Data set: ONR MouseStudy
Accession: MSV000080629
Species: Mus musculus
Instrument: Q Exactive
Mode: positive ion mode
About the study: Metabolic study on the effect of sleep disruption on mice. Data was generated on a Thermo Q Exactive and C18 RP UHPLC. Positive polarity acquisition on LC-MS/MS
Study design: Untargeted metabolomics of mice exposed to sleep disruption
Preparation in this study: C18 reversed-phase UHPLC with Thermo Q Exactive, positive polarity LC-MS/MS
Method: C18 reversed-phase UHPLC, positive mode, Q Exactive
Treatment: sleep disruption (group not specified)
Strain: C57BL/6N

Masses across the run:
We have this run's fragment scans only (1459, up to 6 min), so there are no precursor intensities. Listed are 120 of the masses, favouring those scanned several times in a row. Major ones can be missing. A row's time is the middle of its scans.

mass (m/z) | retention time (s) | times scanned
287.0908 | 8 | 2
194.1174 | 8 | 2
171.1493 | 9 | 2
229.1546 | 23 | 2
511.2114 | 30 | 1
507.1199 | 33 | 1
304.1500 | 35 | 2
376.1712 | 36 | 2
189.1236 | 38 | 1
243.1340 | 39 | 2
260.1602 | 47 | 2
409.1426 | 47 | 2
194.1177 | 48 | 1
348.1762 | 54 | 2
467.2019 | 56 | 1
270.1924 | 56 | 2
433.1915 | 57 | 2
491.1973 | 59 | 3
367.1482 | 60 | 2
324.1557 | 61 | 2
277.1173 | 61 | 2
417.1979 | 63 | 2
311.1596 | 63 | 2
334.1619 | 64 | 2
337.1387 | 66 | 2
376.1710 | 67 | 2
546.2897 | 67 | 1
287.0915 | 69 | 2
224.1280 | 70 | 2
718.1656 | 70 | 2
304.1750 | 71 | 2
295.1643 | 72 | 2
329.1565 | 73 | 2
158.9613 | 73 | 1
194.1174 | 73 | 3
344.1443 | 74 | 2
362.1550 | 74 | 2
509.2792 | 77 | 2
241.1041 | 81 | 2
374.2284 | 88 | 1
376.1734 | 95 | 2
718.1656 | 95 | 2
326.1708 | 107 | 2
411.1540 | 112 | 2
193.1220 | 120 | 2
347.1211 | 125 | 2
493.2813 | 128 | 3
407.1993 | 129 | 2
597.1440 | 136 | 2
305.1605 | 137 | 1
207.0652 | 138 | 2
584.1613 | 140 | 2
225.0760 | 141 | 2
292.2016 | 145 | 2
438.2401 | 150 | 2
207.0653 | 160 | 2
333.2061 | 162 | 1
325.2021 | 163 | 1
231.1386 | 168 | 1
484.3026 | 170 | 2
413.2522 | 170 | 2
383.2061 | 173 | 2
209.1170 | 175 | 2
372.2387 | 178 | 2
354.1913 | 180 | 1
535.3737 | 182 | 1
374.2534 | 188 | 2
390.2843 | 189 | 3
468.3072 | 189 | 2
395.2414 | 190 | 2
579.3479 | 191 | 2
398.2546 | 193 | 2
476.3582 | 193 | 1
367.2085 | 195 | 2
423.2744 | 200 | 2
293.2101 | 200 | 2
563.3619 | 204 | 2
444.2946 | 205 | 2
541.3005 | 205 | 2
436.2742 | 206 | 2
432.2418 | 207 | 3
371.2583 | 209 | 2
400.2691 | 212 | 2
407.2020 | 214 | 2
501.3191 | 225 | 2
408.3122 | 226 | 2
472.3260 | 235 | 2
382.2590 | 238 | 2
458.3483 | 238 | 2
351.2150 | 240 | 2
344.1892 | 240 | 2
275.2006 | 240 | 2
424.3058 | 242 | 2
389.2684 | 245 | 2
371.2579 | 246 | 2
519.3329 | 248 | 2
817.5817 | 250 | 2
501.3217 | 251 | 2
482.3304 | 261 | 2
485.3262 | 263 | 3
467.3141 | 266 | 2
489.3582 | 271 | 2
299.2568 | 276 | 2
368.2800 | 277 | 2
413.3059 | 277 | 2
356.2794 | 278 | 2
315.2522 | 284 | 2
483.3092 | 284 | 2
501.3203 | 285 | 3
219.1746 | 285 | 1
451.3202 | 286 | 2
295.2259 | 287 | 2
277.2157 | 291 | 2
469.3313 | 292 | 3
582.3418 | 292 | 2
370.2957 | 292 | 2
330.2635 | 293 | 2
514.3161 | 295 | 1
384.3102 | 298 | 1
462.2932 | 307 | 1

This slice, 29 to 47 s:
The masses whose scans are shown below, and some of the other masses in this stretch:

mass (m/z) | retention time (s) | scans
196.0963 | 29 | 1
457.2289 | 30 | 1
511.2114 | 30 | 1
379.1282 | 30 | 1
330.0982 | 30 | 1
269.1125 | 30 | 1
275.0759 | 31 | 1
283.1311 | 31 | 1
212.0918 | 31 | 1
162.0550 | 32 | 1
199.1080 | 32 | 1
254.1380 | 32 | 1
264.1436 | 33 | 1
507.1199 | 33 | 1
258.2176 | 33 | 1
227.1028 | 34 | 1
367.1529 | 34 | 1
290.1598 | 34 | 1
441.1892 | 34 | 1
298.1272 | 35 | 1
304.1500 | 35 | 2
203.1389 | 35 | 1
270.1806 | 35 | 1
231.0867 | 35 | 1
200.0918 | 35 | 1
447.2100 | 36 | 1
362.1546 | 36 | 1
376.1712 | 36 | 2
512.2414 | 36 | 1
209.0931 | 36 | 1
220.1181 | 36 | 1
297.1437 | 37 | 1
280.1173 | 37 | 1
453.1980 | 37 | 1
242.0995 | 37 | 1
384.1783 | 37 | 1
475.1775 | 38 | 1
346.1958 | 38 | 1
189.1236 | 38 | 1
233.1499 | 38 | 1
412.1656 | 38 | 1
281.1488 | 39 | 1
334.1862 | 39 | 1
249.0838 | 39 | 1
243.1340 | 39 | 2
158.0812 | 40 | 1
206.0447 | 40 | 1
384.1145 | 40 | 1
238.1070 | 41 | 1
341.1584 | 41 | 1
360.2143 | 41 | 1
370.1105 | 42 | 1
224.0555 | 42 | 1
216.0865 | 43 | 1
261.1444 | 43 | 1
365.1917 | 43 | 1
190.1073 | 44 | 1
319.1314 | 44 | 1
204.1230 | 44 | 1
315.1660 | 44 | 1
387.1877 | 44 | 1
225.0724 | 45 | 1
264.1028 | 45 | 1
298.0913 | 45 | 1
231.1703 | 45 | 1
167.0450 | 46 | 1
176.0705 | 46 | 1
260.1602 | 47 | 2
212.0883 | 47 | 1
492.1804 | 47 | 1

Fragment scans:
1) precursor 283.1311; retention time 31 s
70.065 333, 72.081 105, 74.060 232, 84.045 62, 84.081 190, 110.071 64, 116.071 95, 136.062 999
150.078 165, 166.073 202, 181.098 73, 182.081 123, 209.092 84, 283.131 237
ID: Ion formula C13H19N2O5+; adduct and structure open.

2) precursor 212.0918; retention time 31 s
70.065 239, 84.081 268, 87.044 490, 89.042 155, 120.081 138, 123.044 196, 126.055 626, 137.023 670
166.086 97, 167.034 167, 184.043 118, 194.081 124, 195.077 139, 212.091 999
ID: C10H14NO4+; most likely C10H13NO4 as [M+H]+. No structure assigned.
Assigned peaks:
  70.065: C4H8N+
  84.081: C5H10N+
  87.044: C4H7O2+
  120.081: C8H10N+ (C2H4O4 lost)
  123.044: C7H7O2+ (C3H7NO2 lost)
  126.055: C6H8NO2+ (C4H6O2 lost)
  137.023: C7H5O3+ (C3H9NO lost)
  166.086: C9H12NO2+ (CH2O2 lost)
  167.034: C8H7O4+ (C2H7N lost)
  194.081: C10H12NO3+ (H2O lost)
  212.091: C10H14NO4+ (precursor)

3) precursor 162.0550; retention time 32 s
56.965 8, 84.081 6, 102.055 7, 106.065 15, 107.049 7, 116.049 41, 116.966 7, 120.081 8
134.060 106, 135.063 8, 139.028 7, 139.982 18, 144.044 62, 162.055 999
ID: C9H8NO2+; most likely C9H7NO2 as [M+H]+. No structure assigned.
Assigned peaks:
  106.065: C7H8N+ (C2O2 lost)
  107.049: C7H7O+ (C2HNO lost)
  116.049: C8H6N+ (CH2O2 lost)
  134.060: C8H8NO+ (CO lost)
  144.044: C9H6NO+ (H2O lost)
  162.055: C9H8NO2+ (precursor)

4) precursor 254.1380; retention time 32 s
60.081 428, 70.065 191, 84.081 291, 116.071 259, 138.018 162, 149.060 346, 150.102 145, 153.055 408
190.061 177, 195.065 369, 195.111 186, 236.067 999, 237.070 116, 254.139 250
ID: Ion formula C13H20NO4+; adduct and structure open. Likely class: Carboxylic acids and derivatives. This scan alone may not settle the call.
Assigned peaks:
  60.081: C3H10N+
  70.065: C4H8N+
  84.081: C5H10N+
  116.071: C5H10NO2+
  138.018: C6H4NO3+
  149.060: C9H9O2+
  153.055: C8H9O3+
  195.065: C10H11O4+ (C3H9N lost)
  254.139: C13H20NO4+ (precursor)

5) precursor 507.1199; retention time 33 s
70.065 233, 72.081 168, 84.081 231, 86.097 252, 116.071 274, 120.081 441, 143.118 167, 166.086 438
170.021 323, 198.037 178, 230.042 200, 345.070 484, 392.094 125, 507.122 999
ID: Neutral losses: C6H10O5 to 345.070. Low-mass fragments fit 120.081 C8H10N+, 116.071 C5H10NO2+, 86.097 C5H12N+, 84.081 C5H10N+, 72.081 C4H10N+, 70.065 C4H8N+.

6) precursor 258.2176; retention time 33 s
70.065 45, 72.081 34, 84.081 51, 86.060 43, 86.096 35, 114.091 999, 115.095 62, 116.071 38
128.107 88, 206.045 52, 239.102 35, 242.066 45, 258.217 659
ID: C13H28N3O2+; most likely C13H27N3O2 as [M+H]+. No structure assigned.
Possible structures for C13H27N3O2 [M+H]+ (probability):
  N-[4-[3-(propanoylamino)propylamino]butyl]propanamide, CCC(=O)NCCCCNCCCNC(=O)CC: 0.25
  CCCC(=O)NCCCNCCCCNC(C)=O (in silico): 0.03
  something else: 0.72
Assigned peaks:
  70.065: C4H8N+
  84.081: C5H10N+
  86.060: C4H8NO+
  114.091: C6H12NO+
  128.107: C7H14NO+
  258.217: C13H28N3O2+ (precursor)

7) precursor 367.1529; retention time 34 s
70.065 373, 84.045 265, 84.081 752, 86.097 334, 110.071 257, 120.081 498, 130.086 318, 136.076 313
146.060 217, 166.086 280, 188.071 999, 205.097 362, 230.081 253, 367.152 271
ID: Low-mass fragments fit 120.081 C8H10N+, 86.097 C5H12N+, 84.081 C5H10N+, 84.045 C4H6NO+, 70.065 C4H8N+. Candidate ion formulas, none certain: C14H27N2O7S+ 0.35.

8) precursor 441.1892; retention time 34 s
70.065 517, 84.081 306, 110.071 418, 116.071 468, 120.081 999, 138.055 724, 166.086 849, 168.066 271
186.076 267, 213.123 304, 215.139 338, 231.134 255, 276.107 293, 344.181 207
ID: C20H29N2O9+; most likely C20H28N2O9 as [M+H]+. No structure assigned.
Possible structures for C20H28N2O9 [M+H]+ (probability):
  CC(=O)NC1C(O)OC(CO)C(O)C1OC(C)C(=O)NC(Cc1ccccc1)C(=O)O (in silico): 0.12
  something else: 0.88
Assigned peaks:
  70.065: C4H8N+
  84.081: C5H10N+
  116.071: C5H10NO2+
  120.081: C8H10N+
  138.055: C7H8NO2+
  166.086: C9H12NO2+
  168.066: C8H10NO3+
  186.076: C8H12NO4+
  213.123: C10H17N2O3+
  215.139: C10H19N2O3+
  231.134: C10H19N2O4+
  276.107: C11H18NO7+
  344.181: C17H28O7+•

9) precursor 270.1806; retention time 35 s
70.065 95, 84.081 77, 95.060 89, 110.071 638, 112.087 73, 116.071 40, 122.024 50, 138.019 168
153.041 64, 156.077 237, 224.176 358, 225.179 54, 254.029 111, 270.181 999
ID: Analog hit: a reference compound | CCCCCCCCC(=O)NC(Cc1c[nH]cn1)C(=O)O | [M+H]+ | delta -26.0157 | -C2H2. So [M+H]+ of C13H23N3O3. The scaffold is a hypothesis.
Assigned peaks:
  70.065: C4H8N+
  84.081: C5H10N+
  95.060: C5H7N2+
  110.071: C5H8N3+
  112.087: C5H10N3+
  116.071: C5H10NO2+
  156.077: C6H10N3O2+
  224.176: C12H22N3O+ (CH2O2 lost)
  270.181: C13H24N3O3+ (precursor)

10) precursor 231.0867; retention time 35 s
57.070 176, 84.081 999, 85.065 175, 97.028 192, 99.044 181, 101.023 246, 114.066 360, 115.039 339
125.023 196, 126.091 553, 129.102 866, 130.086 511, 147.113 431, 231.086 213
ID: Neutral losses: C5H8O4 to 99.044. Low-mass fragments fit 115.039 C5H7O3+, 101.023 C4H5O3+, 84.081 C5H10N+, 57.070 C4H9+.

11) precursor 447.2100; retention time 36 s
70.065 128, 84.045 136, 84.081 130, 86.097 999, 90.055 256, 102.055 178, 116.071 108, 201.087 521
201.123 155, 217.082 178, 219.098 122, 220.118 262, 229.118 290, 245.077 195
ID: C18H31N4O9+; most likely C18H30N4O9 as [M+H]+. No structure assigned. Likely class: Polypeptides.
Possible structures for C18H30N4O9 [M+H]+ (probability):
  CCC(C)C(N)C(=O)NC(CC(=O)O)C(=O)NC(CCC(=O)O)C(=O)NC(C)C(=O)O (in silico): 0.15
  something else: 0.85
Assigned peaks:
  70.065: C4H8N+
  84.045: C4H6NO+
  84.081: C5H10N+
  86.097: C5H12N+
  90.055: C3H8NO2+
  102.055: C4H8NO2+
  116.071: C5H10NO2+
  201.087: C8H13N2O4+
  201.123: C9H17N2O3+
  217.082: C8H13N2O5+
  219.098: C8H15N2O5+
  220.118: C9H18NO5+
  229.118: C10H17N2O4+
  245.077: C9H13N2O6+

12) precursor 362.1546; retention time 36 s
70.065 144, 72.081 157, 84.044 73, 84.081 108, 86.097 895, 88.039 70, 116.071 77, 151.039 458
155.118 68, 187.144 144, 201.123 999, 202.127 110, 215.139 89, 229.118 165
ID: C14H24N3O8+; most likely C14H23N3O8 as [M+H]+. No structure assigned.
Possible structures for C14H23N3O8 [M+H]+ (probability):
  Asp-Ile-Asp, CCC(C)C(NC(=O)C(N)CC(=O)O)C(=O)NC(CC(=O)O)C(=O)O: 0.10
  Asp-Leu-Asp, CC(C)CC(NC(=O)C(N)CC(=O)O)C(=O)NC(CC(=O)O)C(=O)O: 0.08
  CC(C)CC(NC(=O)CC(N)C(=O)O)C(=O)NC(CC(=O)O)C(=O)O (in silico): 0.04
  something else: 0.78
Assigned peaks:
  70.065: C4H8N+
  72.081: C4H10N+
  84.044: C4H6NO+
  84.081: C5H10N+
  86.097: C5H12N+
  88.039: C3H6NO2+
  116.071: C5H10NO2+
  151.039: C8H7O3+
  155.118: C8H15N2O+
  187.144: C9H19N2O2+
  201.123: C9H17N2O3+
  215.139: C10H19N2O3+
  229.118: C10H17N2O4+

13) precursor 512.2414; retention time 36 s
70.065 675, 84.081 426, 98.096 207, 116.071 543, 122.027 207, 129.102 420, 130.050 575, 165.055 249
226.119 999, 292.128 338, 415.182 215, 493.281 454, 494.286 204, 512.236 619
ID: Low-mass fragments fit 130.050 C5H8NO3+, 116.071 C5H10NO2+, 98.096 C6H12N+, 84.081 C5H10N+, 70.065 C4H8N+.

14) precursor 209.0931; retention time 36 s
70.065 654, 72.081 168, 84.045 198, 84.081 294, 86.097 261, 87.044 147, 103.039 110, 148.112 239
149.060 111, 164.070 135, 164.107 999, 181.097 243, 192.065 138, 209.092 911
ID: Ion formula C10H13N2O3+; adduct and structure open. This scan alone may not settle the call.
Assigned peaks:
  70.065: C4H8N+
  72.081: C4H10N+
  84.045: C4H6NO+
  84.081: C5H10N+
  87.044: C4H7O2+
  103.039: C4H7O3+
  149.060: C9H9O2+ (CH4N2O lost)
  164.070: C9H10NO2+ (CH3NO lost)
  181.097: C9H13N2O2+ (CO lost)
  192.065: C10H10NO3+ (NH3 lost)
  209.092: C10H13N2O3+ (precursor)

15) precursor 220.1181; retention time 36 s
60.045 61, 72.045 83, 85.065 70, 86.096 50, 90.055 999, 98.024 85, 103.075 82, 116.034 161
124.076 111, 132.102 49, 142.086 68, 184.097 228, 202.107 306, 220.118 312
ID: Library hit: pantothenic acid; C9H17NO5; [M+H]+; CC(C)(CO)C(O)C(=O)NCCC(=O)O.
Assigned peaks:
  72.045: C3H6NO+
  85.065: C5H9O+
  86.096: C5H12N+
  90.055: C3H8NO2+
  98.024: C4H4NO2+
  103.075: C5H11O2+ (piece *C(O)C(C)(C)CO)
  116.034: C4H6NO3+ (piece *C(=O)NCCC(=O)O)
  124.076: C7H10NO+
  142.086: C7H12NO2+ (C2H6O3 lost)
  184.097: C9H14NO3+ (2 H2O lost)
  202.107: C9H16NO4+ (H2O lost)
  220.118: C9H18NO5+ (precursor)

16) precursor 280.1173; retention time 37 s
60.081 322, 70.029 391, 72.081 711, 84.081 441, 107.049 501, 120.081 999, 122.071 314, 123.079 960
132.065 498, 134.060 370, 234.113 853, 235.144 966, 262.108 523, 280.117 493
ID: Ion formula probably C14H18NO5+.
Assigned peaks:
  60.081: C3H10N+
  70.029: C3H4NO+
  72.081: C4H10N+
  84.081: C5H10N+
  107.049: C7H7O+
  120.081: C8H10N+
  132.065: C5H10NO3+
  134.060: C8H8NO+
  234.113: C13H16NO3+ (CH2O2 lost)
  262.108: C14H16NO4+ (H2O lost)
  280.117: C14H18NO5+ (precursor)

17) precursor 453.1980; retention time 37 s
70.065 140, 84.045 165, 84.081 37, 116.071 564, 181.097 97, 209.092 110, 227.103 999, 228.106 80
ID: Ion formula C20H29N4O8+; adduct and structure open.
Assigned peaks:
  70.065: C4H8N+
  84.045: C4H6NO+
  116.071: C5H10NO2+
  181.097: C9H13N2O2+
  209.092: C10H13N2O3+
  227.103: C10H15N2O4+

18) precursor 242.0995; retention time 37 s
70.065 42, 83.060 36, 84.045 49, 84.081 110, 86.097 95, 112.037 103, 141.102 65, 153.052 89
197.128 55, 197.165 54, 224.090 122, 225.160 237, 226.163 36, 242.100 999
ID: Appears at about the same time as scan 15, and the two masses fit one molecule, C9H17NO5, as [M+H]+ there and [M+Na]+ here. So this ion is probably C9H17NNaO5+.
Assigned peaks:
  70.065: C4H8N+
  84.045: C4H6NO+
  84.081: C5H10N+
  86.097: C5H12N+
  112.037: C3H7NNaO2+
  153.052: C6H10NaO3+ (C3H7NO2 lost)
  224.090: C9H15NNaO4+ (H2O lost)
  242.100: C9H17NNaO5+ (precursor)

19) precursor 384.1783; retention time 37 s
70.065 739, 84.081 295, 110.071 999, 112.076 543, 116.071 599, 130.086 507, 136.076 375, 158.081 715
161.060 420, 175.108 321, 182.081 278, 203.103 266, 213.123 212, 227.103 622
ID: C17H26N3O7+; most likely C17H25N3O7 as [M+H]+. No structure assigned. This scan alone may not settle the call.
Possible structures for C17H25N3O7 [M+H]+ (probability):
  Thr-Thr-Tyr, CC(O)C(N)C(=O)NC(C(=O)NC(Cc1ccc(O)cc1)C(=O)O)C(C)O: 0.50
  something else: 0.50
Assigned peaks:
  70.065: C4H8N+
  84.081: C5H10N+
  110.071: C5H8N3+
  112.076: C6H10NO+
  116.071: C5H10NO2+
  130.086: C6H12NO2+
  136.076: C8H10NO+
  158.081: C7H12NO3+
  161.060: C10H9O2+
  175.108: C7H15N2O3+
  182.081: C9H12NO3+
  203.103: C8H15N2O4+
  213.123: C10H17N2O3+
  227.103: C10H15N2O4+

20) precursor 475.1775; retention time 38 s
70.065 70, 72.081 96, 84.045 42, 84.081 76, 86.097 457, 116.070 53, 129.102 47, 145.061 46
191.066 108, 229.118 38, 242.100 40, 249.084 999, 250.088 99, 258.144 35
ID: Low-mass fragments fit 116.070 C5H10NO2+, 86.097 C5H12N+, 84.081 C5H10N+, 72.081 C4H10N+, 70.065 C4H8N+.

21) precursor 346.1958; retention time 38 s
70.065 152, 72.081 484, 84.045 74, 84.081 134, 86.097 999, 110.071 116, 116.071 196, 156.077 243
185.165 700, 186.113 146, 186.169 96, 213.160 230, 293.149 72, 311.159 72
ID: C15H28N3O6+; most likely C15H27N3O6 as [M+H]+. No structure assigned. Likely class: Polypeptides.
Possible structures for C15H27N3O6 [M+H]+ (probability):
  Val-Leu-Asp, CC(C)CC(NC(=O)C(N)C(C)C)C(=O)NC(CC(=O)O)C(=O)O: 0.11
  Val-Ile-Asp, CCC(C)C(NC(=O)C(N)C(C)C)C(=O)NC(CC(=O)O)C(=O)O: 0.05
  Leu-Val-Asp, CC(C)CC(N)C(=O)NC(C(=O)NC(CC(=O)O)C(=O)O)C(C)C: 0.03
  something else: 0.81
Assigned peaks:
  70.065: C4H8N+
  72.081: C4H10N+
  84.045: C4H6NO+
  84.081: C5H10N+
  86.097: C5H12N+
  110.071: C5H8N3+
  116.071: C5H10NO2+
  156.077: C6H10N3O2+
  185.165: C10H21N2O+
  186.113: C9H16NO3+
  213.160: C11H21N2O2+
  293.149: C15H21N2O4+ (2 H2O + NH3 lost)
  311.159: C15H23N2O5+ (H2O + NH3 lost)

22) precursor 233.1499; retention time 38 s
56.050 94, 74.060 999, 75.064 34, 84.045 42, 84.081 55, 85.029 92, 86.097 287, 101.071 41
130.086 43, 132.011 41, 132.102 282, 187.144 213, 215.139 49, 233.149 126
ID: C10H21N2O4+; most likely C10H20N2O4 as [M+H]+. No structure assigned.
Assigned peaks:
  56.050: C3H6N+
  74.060: C3H8NO+
  84.045: C4H6NO+
  84.081: C5H10N+
  85.029: C4H5O2+
  86.097: C5H12N+
  101.071: C4H9N2O+
  130.086: C6H12NO2+
  132.102: C6H14NO2+
  187.144: C9H19N2O2+ (CH2O2 lost)
  215.139: C10H19N2O3+ (H2O lost)
  233.149: C10H21N2O4+ (precursor)

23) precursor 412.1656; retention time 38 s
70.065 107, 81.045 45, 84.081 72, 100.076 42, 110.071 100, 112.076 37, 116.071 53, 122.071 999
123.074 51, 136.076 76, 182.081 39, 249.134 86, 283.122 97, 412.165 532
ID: Low-mass fragments fit 116.071 C5H10NO2+, 84.081 C5H10N+, 70.065 C4H8N+. Candidate ion formulas, none certain: C25H22N3O3+ 0.43.

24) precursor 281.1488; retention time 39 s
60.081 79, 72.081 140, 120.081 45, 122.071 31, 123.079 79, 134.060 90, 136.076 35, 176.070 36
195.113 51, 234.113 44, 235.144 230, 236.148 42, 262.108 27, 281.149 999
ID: Ion formula C14H21N2O4+; adduct and structure open.
Assigned peaks:
  60.081: C3H10N+
  72.081: C4H10N+
  120.081: C8H10N+
  134.060: C8H8NO+
  136.076: C8H10NO+
  176.070: C10H10NO2+
  195.113: C10H15N2O2+ (C4H6O2 lost)
  234.113: C13H16NO3+ (CH5NO lost)
  235.144: C13H19N2O2+ (CH2O2 lost)
  281.149: C14H21N2O4+ (precursor)

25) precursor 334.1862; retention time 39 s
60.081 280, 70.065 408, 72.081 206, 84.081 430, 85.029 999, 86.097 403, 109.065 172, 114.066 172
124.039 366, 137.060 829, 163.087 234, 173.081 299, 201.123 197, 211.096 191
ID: Low-mass fragments fit 86.097 C5H12N+, 85.029 C4H5O2+, 84.081 C5H10N+, 72.081 C4H10N+, 70.065 C4H8N+, 60.081 C3H10N+.

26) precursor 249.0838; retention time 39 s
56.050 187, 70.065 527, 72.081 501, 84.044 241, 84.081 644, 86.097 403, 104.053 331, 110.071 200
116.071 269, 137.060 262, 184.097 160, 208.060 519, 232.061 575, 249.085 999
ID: Ion formula probably C10H14N2NaO4+.
Assigned peaks:
  56.050: C3H6N+
  70.065: C4H8N+
  72.081: C4H10N+
  84.044: C4H6NO+
  84.081: C5H10N+
  86.097: C5H12N+
  116.071: C5H10NO2+
  137.060: C8H9O2+
  184.097: C9H14NO3+ (CNNaO lost)
  208.060: C10H10NO4+
  249.085: C10H14N2NaO4+ (precursor)

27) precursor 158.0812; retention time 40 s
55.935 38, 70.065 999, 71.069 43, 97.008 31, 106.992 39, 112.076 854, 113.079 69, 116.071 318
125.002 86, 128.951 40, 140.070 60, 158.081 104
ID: [M+H]+ of C7H11NO3, probably N-acetylproline, CC(=O)N1CCCC1C(=O)O.
Possible structures for C7H11NO3 [M+H]+ (probability):
  N-acetylproline, CC(=O)N1CCCC1C(=O)O: 0.70
  something else: 0.30
Assigned peaks:
  70.065: C4H8N+ pyrrolinium (proline/pyrrolidine immonium)
  112.076: C6H10NO+ (CH2O2 lost)
  116.071: C5H10NO2+ (C2H2O lost)
  140.070: C7H10NO2+ (H2O lost)
  158.081: C7H12NO3+ (precursor)

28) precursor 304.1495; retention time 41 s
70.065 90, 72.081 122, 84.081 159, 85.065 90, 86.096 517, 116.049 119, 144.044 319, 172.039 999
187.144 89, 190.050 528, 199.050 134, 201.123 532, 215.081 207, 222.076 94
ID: C12H22N3O6+; most likely C12H21N3O6 as [M+H]+. No structure assigned. This scan alone may not settle the call.
Possible structures for C12H21N3O6 [M+H]+ (probability):
  Gly-Asp-Ile, CCC(C)C(NC(=O)C(CC(=O)O)NC(=O)CN)C(=O)O: 0.12
  Gly-Asp-Leu, CC(C)CC(NC(=O)C(CC(=O)O)NC(=O)CN)C(=O)O: 0.06
  Asp-Gly-Leu, CC(C)CC(NC(=O)CNC(=O)C(N)CC(=O)O)C(=O)O: 0.03
  something else: 0.79
Assigned peaks:
  70.065: C4H8N+
  72.081: C4H10N+
  84.081: C5H10N+
  85.065: C5H9O+
  86.096: C5H12N+
  116.049: C8H6N+
  144.044: C9H6NO+
  172.039: C10H6NO2+
  187.144: C9H19N2O2+
  190.050: C10H8NO3+
  201.123: C9H17N2O3+
  215.081: C12H11N2O2+
  222.076: C11H12NO4+

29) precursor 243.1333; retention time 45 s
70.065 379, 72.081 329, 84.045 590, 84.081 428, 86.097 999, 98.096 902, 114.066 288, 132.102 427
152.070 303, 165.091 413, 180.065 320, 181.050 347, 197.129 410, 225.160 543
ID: Ion formula C11H19N2O4+; adduct and structure open. This scan alone may not settle the call.
Assigned peaks:
  70.065: C4H8N+
  72.081: C4H10N+
  84.045: C4H6NO+
  84.081: C5H10N+
  86.097: C5H12N+
  98.096: C6H12N+
  132.102: C6H14NO2+
  152.070: C8H10NO2+ (C3H9NO2 lost)
  165.091: C10H13O2+ (CH6N2O2 lost)
  180.065: C9H10NO3+
  197.129: C10H17N2O2+ (CH2O2 lost)

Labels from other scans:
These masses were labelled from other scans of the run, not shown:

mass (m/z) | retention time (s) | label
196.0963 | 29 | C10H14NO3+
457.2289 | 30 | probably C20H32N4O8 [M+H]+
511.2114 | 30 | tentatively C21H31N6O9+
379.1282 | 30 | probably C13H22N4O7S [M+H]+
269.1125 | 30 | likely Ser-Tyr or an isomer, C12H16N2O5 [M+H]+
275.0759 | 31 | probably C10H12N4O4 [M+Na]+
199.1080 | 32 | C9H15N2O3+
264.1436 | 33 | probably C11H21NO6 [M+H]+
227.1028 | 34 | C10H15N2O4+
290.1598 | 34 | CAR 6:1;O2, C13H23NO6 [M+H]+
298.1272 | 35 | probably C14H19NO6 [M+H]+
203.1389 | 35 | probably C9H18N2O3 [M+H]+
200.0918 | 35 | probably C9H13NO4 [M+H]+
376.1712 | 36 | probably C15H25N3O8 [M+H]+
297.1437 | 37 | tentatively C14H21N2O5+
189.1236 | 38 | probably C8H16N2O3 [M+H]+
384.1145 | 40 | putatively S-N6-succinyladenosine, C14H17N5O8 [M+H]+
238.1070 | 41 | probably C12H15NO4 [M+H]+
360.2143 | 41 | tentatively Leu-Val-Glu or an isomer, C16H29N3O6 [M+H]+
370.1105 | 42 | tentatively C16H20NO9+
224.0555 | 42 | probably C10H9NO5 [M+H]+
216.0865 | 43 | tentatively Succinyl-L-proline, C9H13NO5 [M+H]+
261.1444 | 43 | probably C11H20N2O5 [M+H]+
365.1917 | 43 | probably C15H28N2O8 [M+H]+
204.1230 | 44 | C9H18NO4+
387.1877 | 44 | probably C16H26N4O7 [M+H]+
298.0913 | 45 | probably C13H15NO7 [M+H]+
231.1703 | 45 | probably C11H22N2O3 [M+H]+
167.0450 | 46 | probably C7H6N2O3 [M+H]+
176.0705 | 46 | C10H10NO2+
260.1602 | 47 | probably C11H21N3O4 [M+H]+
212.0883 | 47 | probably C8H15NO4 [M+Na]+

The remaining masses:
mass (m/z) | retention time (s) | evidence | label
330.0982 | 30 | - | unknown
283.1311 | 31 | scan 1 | probably C13H19N2O5+
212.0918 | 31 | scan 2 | probably C10H13NO4 [M+H]+
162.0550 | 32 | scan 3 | probably C9H7NO2 [M+H]+
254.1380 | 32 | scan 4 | probably C13H20NO4+
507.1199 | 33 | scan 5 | unknown
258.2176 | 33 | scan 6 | probably C13H27N3O2 [M+H]+
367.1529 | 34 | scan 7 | unknown
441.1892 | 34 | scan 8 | probably C20H28N2O9 [M+H]+
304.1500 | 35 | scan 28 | probably C12H21N3O6 [M+H]+
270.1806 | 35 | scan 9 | probably C13H23N3O3 [M+H]+
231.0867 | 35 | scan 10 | unknown
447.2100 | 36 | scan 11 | probably C18H30N4O9 [M+H]+
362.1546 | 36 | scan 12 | probably C14H23N3O8 [M+H]+
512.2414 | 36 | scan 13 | unknown
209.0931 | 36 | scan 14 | probably C10H13N2O3+
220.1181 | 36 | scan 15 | putatively pantothenic acid, C9H17NO5 [M+H]+
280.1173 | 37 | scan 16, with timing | probably [M+H-H2O]+ of the molecule that gives 298.1272 (C14H19NO6)
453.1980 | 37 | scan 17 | C20H29N4O8+
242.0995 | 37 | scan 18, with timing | probably [M+Na]+ of the molecule that gives 220.1181 (putatively pantothenic acid)
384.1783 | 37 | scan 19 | probably C17H25N3O7 [M+H]+
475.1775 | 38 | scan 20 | unknown
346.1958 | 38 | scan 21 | probably C15H27N3O6 [M+H]+
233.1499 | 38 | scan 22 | probably C10H20N2O4 [M+H]+
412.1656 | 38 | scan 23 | unknown
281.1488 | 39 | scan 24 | C14H21N2O4+
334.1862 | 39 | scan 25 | unknown
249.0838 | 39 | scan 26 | tentatively C10H14N2NaO4+
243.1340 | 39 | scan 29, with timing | probably [M+H-H2O]+ of the molecule that gives 261.1444 (C11H20N2O5)
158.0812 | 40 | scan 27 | likely N-acetylproline, C7H11NO3 [M+H]+
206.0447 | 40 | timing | probably [M+H-H2O]+ of the molecule that gives 224.0555 (C10H9NO5)
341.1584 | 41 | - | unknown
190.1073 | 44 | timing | probably [M+H]+ of the molecule that gives 212.0883 (C8H15NO4)
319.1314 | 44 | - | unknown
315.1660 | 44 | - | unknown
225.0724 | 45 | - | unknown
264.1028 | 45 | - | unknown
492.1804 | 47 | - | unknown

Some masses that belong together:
- At 35 s, 2 masses probably come from one molecule, C14H19NO6: 298.1272 [M+H]+ and 280.1173 [M+H-H2O]+.
- At 36 s, 2 masses probably come from one molecule, putatively pantothenic acid (C9H17NO5): 220.1181 [M+H]+ and 242.0995 [M+Na]+.
- At 42 s, 2 masses probably come from one molecule, C10H9NO5: 224.0555 [M+H]+ and 206.0447 [M+H-H2O]+.
- At 43 s, 2 masses probably come from one molecule, C11H20N2O5: 261.1444 [M+H]+ and 243.1340 [M+H-H2O]+.
- At 47 s, 2 masses probably come from one molecule, C8H15NO4: 212.0883 [M+Na]+ and 190.1073 [M+H]+.